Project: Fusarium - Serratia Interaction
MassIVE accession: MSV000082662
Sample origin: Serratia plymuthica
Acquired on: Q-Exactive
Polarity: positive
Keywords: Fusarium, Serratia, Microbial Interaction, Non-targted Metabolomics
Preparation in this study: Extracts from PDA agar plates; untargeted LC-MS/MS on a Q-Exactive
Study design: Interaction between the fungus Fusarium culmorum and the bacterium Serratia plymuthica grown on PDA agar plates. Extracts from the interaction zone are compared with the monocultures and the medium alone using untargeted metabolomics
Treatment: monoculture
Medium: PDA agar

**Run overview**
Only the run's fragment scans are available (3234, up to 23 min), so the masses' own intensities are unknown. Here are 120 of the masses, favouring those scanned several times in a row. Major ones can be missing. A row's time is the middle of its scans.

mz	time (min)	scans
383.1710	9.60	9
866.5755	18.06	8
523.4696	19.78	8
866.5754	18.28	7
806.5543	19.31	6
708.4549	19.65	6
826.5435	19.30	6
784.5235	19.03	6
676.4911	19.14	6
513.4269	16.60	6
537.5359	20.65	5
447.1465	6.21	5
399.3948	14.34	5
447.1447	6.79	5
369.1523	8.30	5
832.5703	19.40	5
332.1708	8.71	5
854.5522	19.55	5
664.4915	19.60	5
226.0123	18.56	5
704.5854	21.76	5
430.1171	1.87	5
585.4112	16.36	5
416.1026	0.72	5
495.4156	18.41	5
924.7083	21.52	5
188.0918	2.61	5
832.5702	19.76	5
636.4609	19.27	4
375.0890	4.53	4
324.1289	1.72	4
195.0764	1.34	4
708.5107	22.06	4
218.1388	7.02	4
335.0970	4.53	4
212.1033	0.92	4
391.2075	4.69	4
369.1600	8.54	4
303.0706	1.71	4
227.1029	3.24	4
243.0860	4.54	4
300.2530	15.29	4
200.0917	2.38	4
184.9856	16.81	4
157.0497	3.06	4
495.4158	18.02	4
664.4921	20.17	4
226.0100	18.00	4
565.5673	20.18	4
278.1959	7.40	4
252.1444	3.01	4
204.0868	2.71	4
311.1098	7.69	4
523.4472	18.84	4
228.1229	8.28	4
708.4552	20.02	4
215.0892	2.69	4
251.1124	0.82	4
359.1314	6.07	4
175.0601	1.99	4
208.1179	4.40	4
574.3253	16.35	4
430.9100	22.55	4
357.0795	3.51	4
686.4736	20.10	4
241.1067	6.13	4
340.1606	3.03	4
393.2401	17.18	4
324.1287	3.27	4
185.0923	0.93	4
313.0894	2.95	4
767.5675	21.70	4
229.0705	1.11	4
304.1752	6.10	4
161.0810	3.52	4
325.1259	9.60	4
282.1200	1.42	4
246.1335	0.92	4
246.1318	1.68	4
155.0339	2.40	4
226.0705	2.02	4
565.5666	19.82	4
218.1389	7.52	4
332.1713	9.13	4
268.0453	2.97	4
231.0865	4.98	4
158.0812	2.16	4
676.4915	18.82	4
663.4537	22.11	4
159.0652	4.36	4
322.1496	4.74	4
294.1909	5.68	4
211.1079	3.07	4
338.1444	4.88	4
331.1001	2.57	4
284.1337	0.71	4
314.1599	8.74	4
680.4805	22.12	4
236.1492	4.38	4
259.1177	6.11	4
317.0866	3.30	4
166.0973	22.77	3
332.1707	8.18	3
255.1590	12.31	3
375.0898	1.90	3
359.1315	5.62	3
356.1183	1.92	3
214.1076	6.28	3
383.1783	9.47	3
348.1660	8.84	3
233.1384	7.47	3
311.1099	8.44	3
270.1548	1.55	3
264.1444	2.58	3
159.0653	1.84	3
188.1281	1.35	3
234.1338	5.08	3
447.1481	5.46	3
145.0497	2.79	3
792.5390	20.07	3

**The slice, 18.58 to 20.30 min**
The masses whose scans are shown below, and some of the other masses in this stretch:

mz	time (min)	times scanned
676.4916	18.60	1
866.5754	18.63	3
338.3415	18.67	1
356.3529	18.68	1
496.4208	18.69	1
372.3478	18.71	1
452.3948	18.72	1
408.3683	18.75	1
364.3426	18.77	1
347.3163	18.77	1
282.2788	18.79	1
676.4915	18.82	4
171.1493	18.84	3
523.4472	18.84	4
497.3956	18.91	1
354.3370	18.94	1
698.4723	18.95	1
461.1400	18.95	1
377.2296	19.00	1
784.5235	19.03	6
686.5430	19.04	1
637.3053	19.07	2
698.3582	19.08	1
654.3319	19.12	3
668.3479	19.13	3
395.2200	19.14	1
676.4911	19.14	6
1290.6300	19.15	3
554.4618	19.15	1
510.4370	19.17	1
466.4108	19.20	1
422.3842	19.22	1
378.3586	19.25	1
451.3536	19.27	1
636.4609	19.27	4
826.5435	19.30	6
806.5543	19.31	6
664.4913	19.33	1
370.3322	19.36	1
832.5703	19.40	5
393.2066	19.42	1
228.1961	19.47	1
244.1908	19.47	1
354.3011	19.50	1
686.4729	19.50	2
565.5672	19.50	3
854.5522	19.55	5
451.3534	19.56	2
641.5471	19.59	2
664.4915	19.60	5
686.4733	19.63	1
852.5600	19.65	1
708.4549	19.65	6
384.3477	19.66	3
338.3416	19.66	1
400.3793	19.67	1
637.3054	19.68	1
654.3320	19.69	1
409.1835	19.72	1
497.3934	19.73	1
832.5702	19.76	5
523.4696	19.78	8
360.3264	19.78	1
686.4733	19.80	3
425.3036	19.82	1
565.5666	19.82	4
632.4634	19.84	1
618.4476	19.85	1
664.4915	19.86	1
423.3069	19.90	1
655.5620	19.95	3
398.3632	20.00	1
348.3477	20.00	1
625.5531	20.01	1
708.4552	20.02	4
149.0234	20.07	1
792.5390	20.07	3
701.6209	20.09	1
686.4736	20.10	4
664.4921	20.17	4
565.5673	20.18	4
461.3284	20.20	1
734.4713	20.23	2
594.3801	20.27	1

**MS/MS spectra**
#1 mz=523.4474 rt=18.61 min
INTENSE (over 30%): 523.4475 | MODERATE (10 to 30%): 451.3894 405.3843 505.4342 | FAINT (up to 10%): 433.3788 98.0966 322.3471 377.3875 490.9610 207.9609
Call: Tentative composition C31H59N2O4+. Estimated probability 0.59.
Fragment ions: 523.4475 = precursor; 505.4342 = C31H57N2O3+ (H2O lost); 451.3894 = C27H51N2O3+ (C4H8O lost); 433.3788 = C27H49N2O2+ (C4H10O2 lost); 405.3843 = C26H49N2O+; 377.3875 = C25H49N2+; 322.3471 = C22H44N+; 98.0966 = C6H12N+

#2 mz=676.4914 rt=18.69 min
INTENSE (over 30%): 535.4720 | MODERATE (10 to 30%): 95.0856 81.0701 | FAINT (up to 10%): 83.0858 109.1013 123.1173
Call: Lipid: PE 31:1 (C36H70NO8P, [M+H]+).
Fragment ions: 535.4720 = C34H63O4+; 123.1173 = C9H15+; 109.1013 = C8H13+; 95.0856 = C7H11+; 83.0858 = C6H11+; 81.0701 = C6H9+

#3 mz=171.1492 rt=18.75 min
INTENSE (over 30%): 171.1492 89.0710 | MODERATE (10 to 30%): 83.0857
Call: Likely formula C9H18N2O ([M+H]+, ion C9H19N2O+). Estimated probability 0.94.
Fragment ions: 171.1492 = precursor; 89.0710 = C3H9N2O+ (C6H10 lost); 83.0857 = C6H11+ (C3H8N2O lost)

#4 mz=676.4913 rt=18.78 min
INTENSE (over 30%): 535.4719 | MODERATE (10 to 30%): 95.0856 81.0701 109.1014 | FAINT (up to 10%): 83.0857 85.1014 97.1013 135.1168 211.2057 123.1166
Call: PE 31:1, C36H70NO8P, [M+H]+; phosphatidylethanolamine by its class-specific fragments.
Fragment ions: 535.4719 = C34H63O4+; 211.2057 = C14H27O+; 135.1168 = C10H15+; 123.1166 = C9H15+; 109.1014 = C8H13+; 97.1013 = C7H13+; 95.0856 = C7H11+; 85.1014 = C6H13+; 83.0857 = C6H11+; 81.0701 = C6H9+

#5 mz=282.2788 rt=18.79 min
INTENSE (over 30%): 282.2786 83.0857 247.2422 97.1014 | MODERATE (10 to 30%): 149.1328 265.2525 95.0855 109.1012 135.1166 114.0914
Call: Level 3: C18H35NO | [M+H]+ | FA 18:1 amide or isomer. Class: fatty acid amide.
Fragment ions: 282.2786 = precursor; 265.2525 = C18H33O+ (NH3 lost); 247.2422 = C18H31+ (H2O + NH3 lost); 149.1328 = C11H17+; 135.1166 = C10H15+; 114.0914 = C6H12NO+; 109.1012 = C8H13+; 97.1014 = C7H13+; 95.0855 = C7H11+; 83.0857 = C6H11+

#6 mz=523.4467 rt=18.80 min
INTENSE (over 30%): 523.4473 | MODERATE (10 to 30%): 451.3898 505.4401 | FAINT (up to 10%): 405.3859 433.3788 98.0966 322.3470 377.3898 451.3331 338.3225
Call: Tentative composition C31H59N2O4+. Estimated probability 0.59.
Fragment ions: 523.4473 = precursor; 451.3898 = C27H51N2O3+ (C4H8O lost); 433.3788 = C27H49N2O2+ (C4H10O2 lost); 405.3859 = C26H49N2O+; 377.3898 = C25H49N2+; 322.3470 = C22H44N+; 98.0966 = C6H12N+

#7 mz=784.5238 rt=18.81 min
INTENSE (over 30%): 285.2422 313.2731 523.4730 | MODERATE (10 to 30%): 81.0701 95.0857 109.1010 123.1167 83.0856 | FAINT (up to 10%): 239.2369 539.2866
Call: SQDG 14:0_16:0, C39H74O12S, [M+NH4]+; sulfoquinovosyldiacylglycerol by its class-specific fragments. Branching and the place of the chain on the backbone are not determined.
Fragment ions: 539.2866 = C25H47O10S+; 523.4730 = C33H63O4+; 313.2731 = C19H37O3+; 285.2422 = C17H33O3+; 239.2369 = C16H31O+; 123.1167 = C9H15+; 109.1010 = C8H13+; 95.0857 = C7H11+; 83.0856 = C6H11+; 81.0701 = C6H9+

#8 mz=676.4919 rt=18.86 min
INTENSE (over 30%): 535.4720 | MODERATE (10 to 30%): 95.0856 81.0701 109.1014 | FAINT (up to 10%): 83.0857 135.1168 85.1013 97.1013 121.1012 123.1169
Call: Fragments are those of a phosphatidylethanolamine. Mass fits PE 31:1, C36H70NO8P, as [M+H]+. Sum composition; the individual chains are not resolved.
Fragment ions: 535.4720 = C34H63O4+; 135.1168 = C10H15+; 123.1169 = C9H15+; 121.1012 = C9H13+; 109.1014 = C8H13+; 97.1013 = C7H13+; 95.0856 = C7H11+; 85.1013 = C6H13+; 83.0857 = C6H11+; 81.0701 = C6H9+

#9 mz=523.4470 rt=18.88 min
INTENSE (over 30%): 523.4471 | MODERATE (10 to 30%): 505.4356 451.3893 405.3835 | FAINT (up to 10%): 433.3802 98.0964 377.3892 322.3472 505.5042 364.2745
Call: Tentative composition C31H59N2O4+. Estimated probability 0.59.
Fragment ions: 523.4471 = precursor; 505.4356 = C31H57N2O3+ (H2O lost); 451.3893 = C27H51N2O3+ (C4H8O lost); 433.3802 = C27H49N2O2+ (C4H10O2 lost); 405.3835 = C26H49N2O+; 377.3892 = C25H49N2+; 322.3472 = C22H44N+; 98.0964 = C6H12N+

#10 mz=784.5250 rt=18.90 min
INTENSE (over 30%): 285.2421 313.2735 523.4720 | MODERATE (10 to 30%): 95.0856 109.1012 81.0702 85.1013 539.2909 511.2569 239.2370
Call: Level 3: SQDG 14:0_16:0 | C39H74O12S | [M+NH4]+. Branching and the place of the chain on the backbone are not determined.
Fragment ions: 539.2909 = C25H47O10S+; 523.4720 = C33H63O4+; 511.2569 = C23H43O10S+; 313.2735 = C19H37O3+; 285.2421 = C17H33O3+; 239.2370 = C16H31O+; 109.1012 = C8H13+; 95.0856 = C7H11+; 85.1013 = C6H13+; 81.0702 = C6H9+

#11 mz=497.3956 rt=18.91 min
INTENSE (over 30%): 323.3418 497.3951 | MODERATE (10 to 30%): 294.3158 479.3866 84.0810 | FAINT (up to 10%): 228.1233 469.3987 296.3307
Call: Best formula C28H52N2O5 as [M+H]+; not identified further.
Fragment ions: 497.3951 = precursor; 479.3866 = C28H51N2O4+ (H2O lost); 469.3987 = C27H53N2O4+ (CO lost); 323.3418 = C21H43N2+; 296.3307 = C20H42N+; 294.3158 = C20H40N+; 228.1233 = C11H18NO4+; 84.0810 = C5H10N+

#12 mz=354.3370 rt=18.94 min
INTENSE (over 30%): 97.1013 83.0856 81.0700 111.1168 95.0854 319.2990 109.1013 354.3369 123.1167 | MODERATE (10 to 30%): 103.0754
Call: Ion formula C22H44NO2+; adduct and structure open. Estimated probability 0.96.
Fragment ions: 354.3369 = precursor; 319.2990 = C22H39O+ (H2O + NH3 lost); 123.1167 = C9H15+; 111.1168 = C8H15+; 109.1013 = C8H13+; 103.0754 = C5H11O2+; 97.1013 = C7H13+; 95.0854 = C7H11+; 83.0856 = C6H11+; 81.0700 = C6H9+

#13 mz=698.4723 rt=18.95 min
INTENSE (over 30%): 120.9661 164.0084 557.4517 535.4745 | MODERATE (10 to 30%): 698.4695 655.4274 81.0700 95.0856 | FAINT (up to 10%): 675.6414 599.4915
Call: Ion formula C36H70NNaO8P+; adduct and structure open. Estimated probability 0.99. Class: Glycerophospholipids.
Fragment ions: 698.4695 = precursor; 655.4274 = C34H65NaO8P+ (C2H5N lost); 557.4517 = C34H62NaO4+; 535.4745 = C34H63O4+; 164.0084 = C2H8NNaO4P+; 95.0856 = C7H11+; 81.0700 = C6H9+

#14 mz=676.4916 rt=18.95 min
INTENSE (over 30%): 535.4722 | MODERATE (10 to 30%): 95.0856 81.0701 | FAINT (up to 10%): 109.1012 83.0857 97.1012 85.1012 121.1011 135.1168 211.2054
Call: [M+H]+ of PE 31:1, C36H70NO8P (rule-based lipid annotation). Only the total of carbons and double bonds is known.
Fragment ions: 535.4722 = C34H63O4+; 211.2054 = C14H27O+; 135.1168 = C10H15+; 121.1011 = C9H13+; 109.1012 = C8H13+; 97.1012 = C7H13+; 95.0856 = C7H11+; 85.1012 = C6H13+; 83.0857 = C6H11+; 81.0701 = C6H9+

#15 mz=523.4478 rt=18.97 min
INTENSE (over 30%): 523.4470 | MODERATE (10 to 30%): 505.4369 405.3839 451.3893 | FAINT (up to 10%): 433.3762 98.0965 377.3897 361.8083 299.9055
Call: Tentative composition C31H59N2O4+. Estimated probability 0.59.
Fragment ions: 523.4470 = precursor; 505.4369 = C31H57N2O3+ (H2O lost); 451.3893 = C27H51N2O3+ (C4H8O lost); 405.3839 = C26H49N2O+; 377.3897 = C25H49N2+; 98.0965 = C6H12N+

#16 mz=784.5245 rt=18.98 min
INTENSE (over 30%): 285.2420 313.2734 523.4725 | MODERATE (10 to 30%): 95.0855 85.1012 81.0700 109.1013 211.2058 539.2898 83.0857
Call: Level 3: SQDG 14:0_16:0 | C39H74O12S | [M+NH4]+.
Fragment ions: 539.2898 = C25H47O10S+; 523.4725 = C33H63O4+; 313.2734 = C19H37O3+; 285.2420 = C17H33O3+; 211.2058 = C14H27O+; 109.1013 = C8H13+; 95.0855 = C7H11+; 85.1012 = C6H13+; 83.0857 = C6H11+; 81.0700 = C6H9+

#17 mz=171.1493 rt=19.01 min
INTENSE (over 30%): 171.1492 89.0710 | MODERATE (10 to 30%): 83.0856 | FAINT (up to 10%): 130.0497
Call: Likely formula C9H18N2O ([M+H]+, ion C9H19N2O+). Estimated probability 0.96.
Fragment ions: 171.1492 = precursor; 89.0710 = C3H9N2O+ (C6H10 lost); 83.0856 = C6H11+ (C3H8N2O lost)
Candidates for C9H18N2O [M+H]+, with the chance of each: 0.10 3-Cyclohexyl-1,1-dimethylurea, CN(C)C(=O)NC1CCCCC1; 0.90 not listed

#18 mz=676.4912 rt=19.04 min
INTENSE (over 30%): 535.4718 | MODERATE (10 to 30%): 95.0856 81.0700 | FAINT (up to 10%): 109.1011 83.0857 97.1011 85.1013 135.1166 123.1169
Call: phosphatidylethanolamine; PE 31:1; C36H70NO8P; [M+H]+.
Fragment ions: 535.4718 = C34H63O4+; 135.1166 = C10H15+; 123.1169 = C9H15+; 109.1011 = C8H13+; 97.1011 = C7H13+; 95.0856 = C7H11+; 85.1013 = C6H13+; 83.0857 = C6H11+; 81.0700 = C6H9+

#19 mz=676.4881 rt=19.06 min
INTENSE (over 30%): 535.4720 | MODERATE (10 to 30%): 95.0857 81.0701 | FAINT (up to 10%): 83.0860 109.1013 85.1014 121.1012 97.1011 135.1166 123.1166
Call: PE 31:1, C36H70NO8P, [M+H]+; phosphatidylethanolamine by its class-specific fragments. Only the total of carbons and double bonds is known.
Fragment ions: 535.4720 = C34H63O4+; 135.1166 = C10H15+; 123.1166 = C9H15+; 121.1012 = C9H13+; 109.1013 = C8H13+; 97.1011 = C7H13+; 95.0857 = C7H11+; 85.1014 = C6H13+; 83.0860 = C6H11+; 81.0701 = C6H9+

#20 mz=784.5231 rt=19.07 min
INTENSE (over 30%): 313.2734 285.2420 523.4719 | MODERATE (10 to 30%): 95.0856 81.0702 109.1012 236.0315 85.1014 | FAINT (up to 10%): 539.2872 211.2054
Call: Level 3: SQDG 14:0_16:0 | C39H74O12S | [M+NH4]+.
Fragment ions: 539.2872 = C25H47O10S+; 523.4719 = C33H63O4+; 313.2734 = C19H37O3+; 285.2420 = C17H33O3+; 236.0315 = C11H8O6+•; 211.2054 = C14H27O+; 109.1012 = C8H13+; 95.0856 = C7H11+; 85.1014 = C6H13+; 81.0702 = C6H9+

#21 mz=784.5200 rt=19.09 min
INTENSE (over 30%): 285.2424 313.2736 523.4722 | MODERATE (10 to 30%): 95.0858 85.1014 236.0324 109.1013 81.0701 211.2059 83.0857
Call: sulfoquinovosyldiacylglycerol; SQDG 14:0_16:0; C39H74O12S; [M+NH4]+. Branching and the place of the chain on the backbone are not determined.
Fragment ions: 523.4722 = C33H63O4+; 313.2736 = C19H37O3+; 285.2424 = C17H33O3+; 236.0324 = C11H8O6+•; 211.2059 = C14H27O+; 109.1013 = C8H13+; 95.0858 = C7H11+; 85.1014 = C6H13+; 83.0857 = C6H11+; 81.0701 = C6H9+

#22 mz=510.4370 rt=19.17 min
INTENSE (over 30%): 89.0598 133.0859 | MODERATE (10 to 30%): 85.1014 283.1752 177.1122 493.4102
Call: Likely formula C27H56O7 ([M+NH4]+, ion C27H60NO7+). Estimated probability 0.98. Class: Organooxygen compounds.
Fragment ions: 493.4102 = C27H57O7+ (NH3 lost); 283.1752 = C12H27O7+; 85.1014 = C6H13+
Candidates for C27H56O7 [M+NH4]+, with the chance of each: 0.50 CCCCCCCCCCCCCCCOCCOCCOCCOCCOCCOCCO; 0.50 not listed

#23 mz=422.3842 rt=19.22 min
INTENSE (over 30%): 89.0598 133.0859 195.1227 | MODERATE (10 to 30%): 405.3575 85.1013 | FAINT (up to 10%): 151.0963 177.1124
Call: [M+NH4]+ of C23H48O5; a weak lead is 2-[2-[2-(2-pentadecoxyethoxy)ethoxy]ethoxy]ethanol, CCCCCCCCCCCCCCCOCCOCCOCCOCCO or something close to it. Estimated probability 0.52. Class: Organooxygen compounds.
Fragment ions: 405.3575 = C23H49O5+ (NH3 lost); 195.1227 = C8H19O5+; 151.0963 = C6H15O4+; 85.1013 = C6H13+

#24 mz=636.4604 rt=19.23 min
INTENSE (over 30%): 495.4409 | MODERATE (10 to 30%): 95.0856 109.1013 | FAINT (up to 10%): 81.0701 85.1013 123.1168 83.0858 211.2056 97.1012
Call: Lipid: PE 28:0 (C33H66NO8P, [M+H]+). Sum composition; the individual chains are not resolved.
Fragment ions: 495.4409 = C31H59O4+; 211.2056 = C14H27O+; 123.1168 = C9H15+; 109.1013 = C8H13+; 97.1012 = C7H13+; 95.0856 = C7H11+; 85.1013 = C6H13+; 83.0858 = C6H11+; 81.0701 = C6H9+

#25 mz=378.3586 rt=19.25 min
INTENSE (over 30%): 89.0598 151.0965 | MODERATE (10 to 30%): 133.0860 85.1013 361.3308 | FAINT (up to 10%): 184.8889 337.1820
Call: [M+NH4]+ of C21H44O4; a weak lead is 2-[2-(2-pentadecoxyethoxy)ethoxy]ethanol, CCCCCCCCCCCCCCCOCCOCCOCCO or something close to it. Estimated probability 0.66. Class: Organooxygen compounds.
Fragment ions: 361.3308 = C21H45O4+ (NH3 lost); 151.0965 = C6H15O4+; 85.1013 = C6H13+

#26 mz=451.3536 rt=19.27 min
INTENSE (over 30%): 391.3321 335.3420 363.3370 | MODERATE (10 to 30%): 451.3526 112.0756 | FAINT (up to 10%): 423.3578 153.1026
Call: Ion formula C26H47N2O4+; adduct and structure open. Estimated probability 0.95. Class: Carboxylic acids and derivatives.
Fragment ions: 451.3526 = precursor; 423.3578 = C25H47N2O3+ (CO lost); 391.3321 = C24H43N2O2+ (C2H4O2 lost); 363.3370 = C23H43N2O+ (C3H4O3 lost); 335.3420 = C22H43N2+; 153.1026 = C8H13N2O+; 112.0756 = C6H10NO+

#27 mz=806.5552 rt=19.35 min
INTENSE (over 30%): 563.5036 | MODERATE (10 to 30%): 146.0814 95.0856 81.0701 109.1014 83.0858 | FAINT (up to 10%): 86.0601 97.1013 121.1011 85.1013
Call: Tentatively the lipid PS 36:1;O (C42H80NO11P, [M+H]+). Estimated probability 0.56.
Fragment ions: 563.5036 = C36H67O4+; 146.0814 = C6H12NO3+; 121.1011 = C9H13+; 109.1014 = C8H13+; 97.1013 = C7H13+; 95.0856 = C7H11+; 86.0601 = C4H8NO+; 85.1013 = C6H13+; 83.0858 = C6H11+; 81.0701 = C6H9+

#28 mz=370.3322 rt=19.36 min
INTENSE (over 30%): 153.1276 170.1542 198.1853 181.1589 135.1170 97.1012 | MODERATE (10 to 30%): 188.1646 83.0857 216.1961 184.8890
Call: Ion formula C22H44NO3+; adduct and structure open. Estimated probability 0.99.
Fragment ions: 216.1961 = C12H26NO2+; 198.1853 = C12H24NO+; 188.1646 = C10H22NO2+; 181.1589 = C12H21O+; 170.1542 = C10H20NO+; 153.1276 = C10H17O+; 135.1170 = C10H15+; 97.1012 = C7H13+; 83.0857 = C6H11+

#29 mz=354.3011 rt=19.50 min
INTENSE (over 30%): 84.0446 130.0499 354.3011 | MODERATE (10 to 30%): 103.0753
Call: Likely formula C21H39NO3 ([M+H]+, ion C21H40NO3+). Estimated probability 0.94. Class: Carboxylic acids and derivatives.
Fragment ions: 354.3011 = precursor; 130.0499 = C5H8NO3+; 103.0753 = C5H11O2+; 84.0446 = C4H6NO+
Candidates for C21H39NO3 [M+H]+, with the chance of each: 0.48 hexadecyl (2S)-5-oxopyrrolidine-2-carboxylate, CCCCCCCCCCCCCCCCOC(=O)C1CCC(=O)N1; 0.52 not listed

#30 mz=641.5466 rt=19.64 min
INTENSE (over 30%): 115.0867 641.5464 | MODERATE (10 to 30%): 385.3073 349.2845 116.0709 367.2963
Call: Likely formula C37H72N2O6 ([M+H]+, ion C37H73N2O6+). Estimated probability 0.99. Class: Carboxylic acids and derivatives.
Fragment ions: 641.5464 = precursor; 385.3073 = C21H41N2O4+; 367.2963 = C21H39N2O3+; 349.2845 = C21H37N2O2+; 116.0709 = C5H10NO2+; 115.0867 = C5H11N2O+

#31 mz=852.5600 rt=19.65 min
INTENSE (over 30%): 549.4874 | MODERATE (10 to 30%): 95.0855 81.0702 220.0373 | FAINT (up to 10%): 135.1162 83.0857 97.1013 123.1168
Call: Likely formula C43H79O13P ([M+NH4]+, ion C43H83NO13P+). Estimated probability 0.79.
Fragment ions: 549.4874 = C35H65O4+; 220.0373 = C7H11NO5P+; 135.1162 = C10H15+; 123.1168 = C9H15+; 97.1013 = C7H13+; 95.0855 = C7H11+; 83.0857 = C6H11+; 81.0702 = C6H9+

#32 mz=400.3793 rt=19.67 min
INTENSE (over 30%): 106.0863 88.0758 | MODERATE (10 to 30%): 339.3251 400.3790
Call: [M+H]+ of C24H49NO3; a weak lead is N,N-bis(2-hydroxyethyl)icosanamide, CCCCCCCCCCCCCCCCCCCC(=O)N(CCO)CCO or something close to it. Estimated probability 0.50. Class: Fatty Acyls.
Fragment ions: 400.3790 = precursor; 339.3251 = C22H43O2+ (C2H7NO lost); 106.0863 = C4H12NO2+; 88.0758 = C4H10NO+

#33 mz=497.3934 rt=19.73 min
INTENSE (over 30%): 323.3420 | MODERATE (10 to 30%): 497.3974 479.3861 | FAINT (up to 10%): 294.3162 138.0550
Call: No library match. Candidate ion formulas, none certain: C28H53N2O5+, score 0.84. Top candidate: [M+H]+ of C28H52N2O5. Under C28H53N2O5+: fragment formulas: 479.3861 C28H51N2O4+, 323.3420 C21H43N2+, 294.3162 C20H40N+, 138.0550 C7H8NO2+.

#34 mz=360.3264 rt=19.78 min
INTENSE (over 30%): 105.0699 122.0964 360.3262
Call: Likely formula C24H41NO ([M+H]+, ion C24H42NO+). Estimated probability 1.00. Class: Fatty Acyls.
Fragment ions: 360.3262 = precursor; 122.0964 = C8H12N+; 105.0699 = C8H9+

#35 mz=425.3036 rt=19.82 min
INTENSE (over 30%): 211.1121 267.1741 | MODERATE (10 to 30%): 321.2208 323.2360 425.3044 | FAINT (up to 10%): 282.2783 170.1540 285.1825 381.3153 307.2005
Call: Tentative composition C28H41O3+. Estimated probability 0.83.
Fragment ions: 425.3044 = precursor; 381.3153 = C27H41O+ (CO2 lost); 323.2360 = C23H31O+; 321.2208 = C23H29O+; 267.1741 = C19H23O+; 211.1121 = C15H15O+

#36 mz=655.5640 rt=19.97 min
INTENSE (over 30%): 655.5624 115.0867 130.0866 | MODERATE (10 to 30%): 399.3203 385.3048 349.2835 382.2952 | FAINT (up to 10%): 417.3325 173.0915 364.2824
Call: Likely formula C38H74N2O6 ([M+H]+, ion C38H75N2O6+). Estimated probability 0.96. Class: Carboxylic acids and derivatives.
Fragment ions: 655.5624 = precursor; 417.3325 = C22H45N2O5+; 399.3203 = C22H43N2O4+; 385.3048 = C21H41N2O4+; 382.2952 = C22H40NO4+; 349.2835 = C21H37N2O2+; 173.0915 = C7H13N2O3+; 130.0866 = C6H12NO2+; 115.0867 = C5H11N2O+

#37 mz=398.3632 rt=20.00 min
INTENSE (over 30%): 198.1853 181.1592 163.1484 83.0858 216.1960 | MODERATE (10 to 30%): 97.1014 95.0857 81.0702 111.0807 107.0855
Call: Likely formula C24H47NO3 ([M+H]+, ion C24H48NO3+). Estimated probability 0.99. Class: Fatty Acyls.
Fragment ions: 216.1960 = C12H26NO2+; 198.1853 = C12H24NO+; 181.1592 = C12H21O+; 163.1484 = C12H19+; 111.0807 = C7H11O+; 107.0855 = C8H11+; 97.1014 = C7H13+; 95.0857 = C7H11+; 83.0858 = C6H11+; 81.0702 = C6H9+
Candidates for C24H47NO3 [M+H]+, with the chance of each: 0.13 12-(dodecanoylamino)dodecanoic acid, CCCCCCCCCCCC(=O)NCCCCCCCCCCCC(=O)O; 0.08 CCCCCCCCCCCC(=O)OC(CCCCCCCCC)CC(N)=O (in silico); 0.79 not listed

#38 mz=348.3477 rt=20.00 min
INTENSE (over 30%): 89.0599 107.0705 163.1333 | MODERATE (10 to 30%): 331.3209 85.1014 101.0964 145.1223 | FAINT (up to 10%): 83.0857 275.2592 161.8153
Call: Likely formula C20H42O3 ([M+NH4]+, ion C20H46NO3+). Estimated probability 0.94. Class: Organooxygen compounds.
Fragment ions: 331.3209 = C20H43O3+ (NH3 lost); 275.2592 = C16H35O3+ (C4H11N lost); 163.1333 = C8H19O3+; 145.1223 = C8H17O2+; 107.0705 = C4H11O3+; 101.0964 = C6H13O+; 85.1014 = C6H13+; 83.0857 = C6H11+
Candidates for C20H42O3 [M+NH4]+, with the chance of each: 0.44 1-[2-(2-butoxyethoxy)ethoxy]dodecane, CCCCCCCCCCCCOCCOCCOCCCC; 0.56 not listed

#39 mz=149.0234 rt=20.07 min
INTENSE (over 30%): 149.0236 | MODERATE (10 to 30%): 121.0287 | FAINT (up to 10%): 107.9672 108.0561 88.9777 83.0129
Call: Ion formula C8H5O3+; adduct and structure open. Estimated probability 0.99.
Fragment ions: 149.0236 = precursor; 121.0287 = C7H5O2+ (CO lost); 83.0129 = C4H3O2+ (C4H2O lost)

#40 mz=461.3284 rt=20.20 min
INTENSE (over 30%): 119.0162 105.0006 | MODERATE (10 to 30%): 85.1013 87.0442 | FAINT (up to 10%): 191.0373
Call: Tentative composition C25H49O5S+. Estimated probability 0.85. Class: Carboxylic acids and derivatives.
Fragment ions: 191.0373 = C7H11O4S+; 119.0162 = C4H7O2S+; 105.0006 = C3H5O2S+; 87.0442 = C4H7O2+; 85.1013 = C6H13+

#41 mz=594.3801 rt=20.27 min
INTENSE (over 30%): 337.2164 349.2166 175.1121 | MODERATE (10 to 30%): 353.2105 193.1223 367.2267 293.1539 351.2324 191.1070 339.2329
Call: Tentative composition C36H52NO6+. Estimated probability 0.51.
Fragment ions: 367.2267 = C24H31O3+; 353.2105 = C23H29O3+; 351.2324 = C24H31O2+; 349.2166 = C24H29O2+; 339.2329 = C23H31O2+; 337.2164 = C23H29O2+; 293.1539 = C20H21O2+; 193.1223 = C12H17O2+; 191.1070 = C12H15O2+; 175.1121 = C12H15O+

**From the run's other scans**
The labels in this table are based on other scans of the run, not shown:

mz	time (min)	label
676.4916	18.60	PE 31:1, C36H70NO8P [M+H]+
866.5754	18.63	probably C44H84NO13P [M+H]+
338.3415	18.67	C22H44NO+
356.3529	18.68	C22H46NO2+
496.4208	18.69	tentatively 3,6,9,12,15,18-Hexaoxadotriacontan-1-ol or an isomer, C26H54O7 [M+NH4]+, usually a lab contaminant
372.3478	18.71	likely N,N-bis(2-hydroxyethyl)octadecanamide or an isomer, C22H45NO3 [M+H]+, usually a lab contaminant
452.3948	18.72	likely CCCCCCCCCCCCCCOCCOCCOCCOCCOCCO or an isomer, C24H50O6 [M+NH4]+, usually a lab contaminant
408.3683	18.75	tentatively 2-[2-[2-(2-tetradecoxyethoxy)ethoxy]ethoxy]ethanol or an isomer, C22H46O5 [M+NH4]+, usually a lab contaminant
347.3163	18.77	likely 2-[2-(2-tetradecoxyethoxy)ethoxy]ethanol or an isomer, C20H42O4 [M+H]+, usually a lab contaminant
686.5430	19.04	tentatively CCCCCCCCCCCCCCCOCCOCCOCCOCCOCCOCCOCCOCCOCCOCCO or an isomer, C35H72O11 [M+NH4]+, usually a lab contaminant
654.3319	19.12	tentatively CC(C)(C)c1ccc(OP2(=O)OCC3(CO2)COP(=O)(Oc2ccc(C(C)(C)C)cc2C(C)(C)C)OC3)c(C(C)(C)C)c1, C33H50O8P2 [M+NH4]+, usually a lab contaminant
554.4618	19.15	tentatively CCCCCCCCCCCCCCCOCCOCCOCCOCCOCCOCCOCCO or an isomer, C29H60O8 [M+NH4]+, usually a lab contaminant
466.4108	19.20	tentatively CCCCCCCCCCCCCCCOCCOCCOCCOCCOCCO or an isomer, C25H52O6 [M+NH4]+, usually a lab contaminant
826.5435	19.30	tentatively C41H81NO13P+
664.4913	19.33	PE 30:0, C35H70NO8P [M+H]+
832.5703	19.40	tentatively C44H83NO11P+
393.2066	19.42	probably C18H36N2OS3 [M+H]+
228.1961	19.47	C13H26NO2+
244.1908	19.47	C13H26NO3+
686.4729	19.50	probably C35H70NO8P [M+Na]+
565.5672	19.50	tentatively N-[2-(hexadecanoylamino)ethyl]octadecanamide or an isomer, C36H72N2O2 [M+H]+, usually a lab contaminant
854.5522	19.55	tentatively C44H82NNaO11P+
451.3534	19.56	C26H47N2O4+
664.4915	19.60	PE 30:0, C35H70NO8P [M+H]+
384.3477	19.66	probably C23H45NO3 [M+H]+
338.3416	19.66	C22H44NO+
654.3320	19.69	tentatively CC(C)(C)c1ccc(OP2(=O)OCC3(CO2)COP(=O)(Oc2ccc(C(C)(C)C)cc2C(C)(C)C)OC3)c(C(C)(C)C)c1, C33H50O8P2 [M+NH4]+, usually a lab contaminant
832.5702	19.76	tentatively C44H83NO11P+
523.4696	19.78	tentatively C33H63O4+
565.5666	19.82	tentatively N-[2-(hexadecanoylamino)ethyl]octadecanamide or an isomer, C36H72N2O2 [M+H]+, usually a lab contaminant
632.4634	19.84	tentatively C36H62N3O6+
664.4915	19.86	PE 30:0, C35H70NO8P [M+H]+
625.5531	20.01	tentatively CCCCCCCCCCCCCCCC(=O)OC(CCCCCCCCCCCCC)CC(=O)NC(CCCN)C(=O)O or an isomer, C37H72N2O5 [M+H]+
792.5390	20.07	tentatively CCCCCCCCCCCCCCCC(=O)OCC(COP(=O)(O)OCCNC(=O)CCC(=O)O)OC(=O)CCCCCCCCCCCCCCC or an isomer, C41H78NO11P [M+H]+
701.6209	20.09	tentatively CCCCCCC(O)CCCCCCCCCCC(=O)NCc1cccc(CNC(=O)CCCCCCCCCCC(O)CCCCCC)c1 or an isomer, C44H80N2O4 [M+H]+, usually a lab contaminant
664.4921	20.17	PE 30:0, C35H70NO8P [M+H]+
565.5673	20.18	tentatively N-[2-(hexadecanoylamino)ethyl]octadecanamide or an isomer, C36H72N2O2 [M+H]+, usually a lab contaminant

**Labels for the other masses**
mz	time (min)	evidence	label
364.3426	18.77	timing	probably [M+NH4]+ of the molecule that gives 347.3163 (likely 2-[2-(2-tetradecoxyethoxy)ethoxy]ethanol or an isomer), usually a lab contaminant
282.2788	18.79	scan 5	tentatively FA 18:1 amide or an isomer, C18H35NO [M+H]+, usually a lab contaminant
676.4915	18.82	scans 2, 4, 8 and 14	PE 31:1, C36H70NO8P [M+H]+
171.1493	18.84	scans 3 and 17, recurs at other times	probably C9H18N2O [M+H]+ (perhaps background, or a peak's tail)
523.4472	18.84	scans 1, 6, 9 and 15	tentatively C31H59N2O4+
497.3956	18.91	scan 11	probably C28H52N2O5 [M+H]+
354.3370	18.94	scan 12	C22H44NO2+
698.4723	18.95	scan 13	C36H70NNaO8P+
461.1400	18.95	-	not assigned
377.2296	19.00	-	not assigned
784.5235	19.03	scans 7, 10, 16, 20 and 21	SQDG 14:0_16:0, C39H74O12S [M+NH4]+
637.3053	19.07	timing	probably [M+H]+ of the molecule that gives 654.3319 (C33H50O8P2), usually a lab contaminant
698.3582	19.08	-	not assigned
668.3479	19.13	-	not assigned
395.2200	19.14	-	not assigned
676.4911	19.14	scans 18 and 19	PE 31:1, C36H70NO8P [M+H]+
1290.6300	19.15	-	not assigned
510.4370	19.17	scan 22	probably C27H56O7 [M+NH4]+, in a PEG-type series, so probably a contaminant
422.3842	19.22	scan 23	tentatively 2-[2-[2-(2-pentadecoxyethoxy)ethoxy]ethoxy]ethanol or an isomer, C23H48O5 [M+NH4]+, usually a lab contaminant
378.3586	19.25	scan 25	tentatively 2-[2-(2-pentadecoxyethoxy)ethoxy]ethanol or an isomer, C21H44O4 [M+NH4]+, usually a lab contaminant
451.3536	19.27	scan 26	C26H47N2O4+
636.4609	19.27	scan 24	PE 28:0, C33H66NO8P [M+H]+
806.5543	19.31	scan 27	tentatively PS 36:1;O, C42H80NO11P [M+H]+
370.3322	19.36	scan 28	C22H44NO3+
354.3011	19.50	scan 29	probably C21H39NO3 [M+H]+
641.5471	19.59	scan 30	probably C37H72N2O6 [M+H]+
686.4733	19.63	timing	probably [M+Na]+ of the molecule that gives 664.4915 (PE 30:0)
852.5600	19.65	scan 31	probably C43H79O13P [M+NH4]+
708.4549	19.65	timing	probably [M+2Na-H]+ of the molecule that gives 664.4915 (PE 30:0)
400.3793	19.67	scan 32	tentatively N,N-bis(2-hydroxyethyl)icosanamide or an isomer, C24H49NO3 [M+H]+, usually a lab contaminant
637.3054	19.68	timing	probably [M+H]+ of the molecule that gives 654.3320 (C33H50O8P2), usually a lab contaminant
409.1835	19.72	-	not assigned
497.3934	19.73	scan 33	not assigned
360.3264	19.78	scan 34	probably C24H41NO [M+H]+
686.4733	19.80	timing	probably [M+Na]+ of the molecule that gives 664.4915 (PE 30:0)
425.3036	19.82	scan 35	tentatively C28H41O3+
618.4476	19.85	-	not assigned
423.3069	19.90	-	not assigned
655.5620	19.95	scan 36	probably C38H74N2O6 [M+H]+
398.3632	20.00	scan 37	probably C24H47NO3 [M+H]+
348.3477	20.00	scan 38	probably C20H42O3 [M+NH4]+
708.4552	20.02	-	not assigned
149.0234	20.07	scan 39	C8H5O3+
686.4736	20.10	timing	probably [M+Na]+ of the molecule that gives 664.4921 (PE 30:0)
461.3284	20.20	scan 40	tentatively C25H49O5S+
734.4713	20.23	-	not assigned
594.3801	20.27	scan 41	tentatively C36H52NO6+

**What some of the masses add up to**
- At 18.77 min, 2 masses probably come from one molecule, likely 2-[2-(2-tetradecoxyethoxy)ethoxy]ethanol or an isomer (C20H42O4), usually a lab contaminant: 347.3163 [M+H]+ and 364.3426 [M+NH4]+.
- At 19.12 min, 2 masses probably come from one molecule, tentatively CC(C)(C)c1ccc(OP2(=O)OCC3(CO2)COP(=O)(Oc2ccc(C(C)(C)C)cc2C(C)(C)C)OC3)c(C(C)(C)C)c1 (C33H50O8P2), usually a lab contaminant: 654.3319 [M+NH4]+ and 637.3053 [M+H]+.
- At 19.60 min, 3 masses probably come from one molecule, PE 30:0 (C35H70NO8P): 664.4915 [M+H]+, 686.4733 [M+Na]+ and 708.4549 [M+2Na-H]+.
- At 19.69 min, 2 masses probably come from one molecule, tentatively CC(C)(C)c1ccc(OP2(=O)OCC3(CO2)COP(=O)(Oc2ccc(C(C)(C)C)cc2C(C)(C)C)OC3)c(C(C)(C)C)c1 (C33H50O8P2), usually a lab contaminant: 654.3320 [M+NH4]+ and 637.3054 [M+H]+.
- At 19.86 min, 2 masses probably come from one molecule, PE 30:0 (C35H70NO8P): 664.4915 [M+H]+ and 686.4733 [M+Na]+.
- At 20.17 min, 2 masses probably come from one molecule, PE 30:0 (C35H70NO8P): 664.4921 [M+H]+ and 686.4736 [M+Na]+.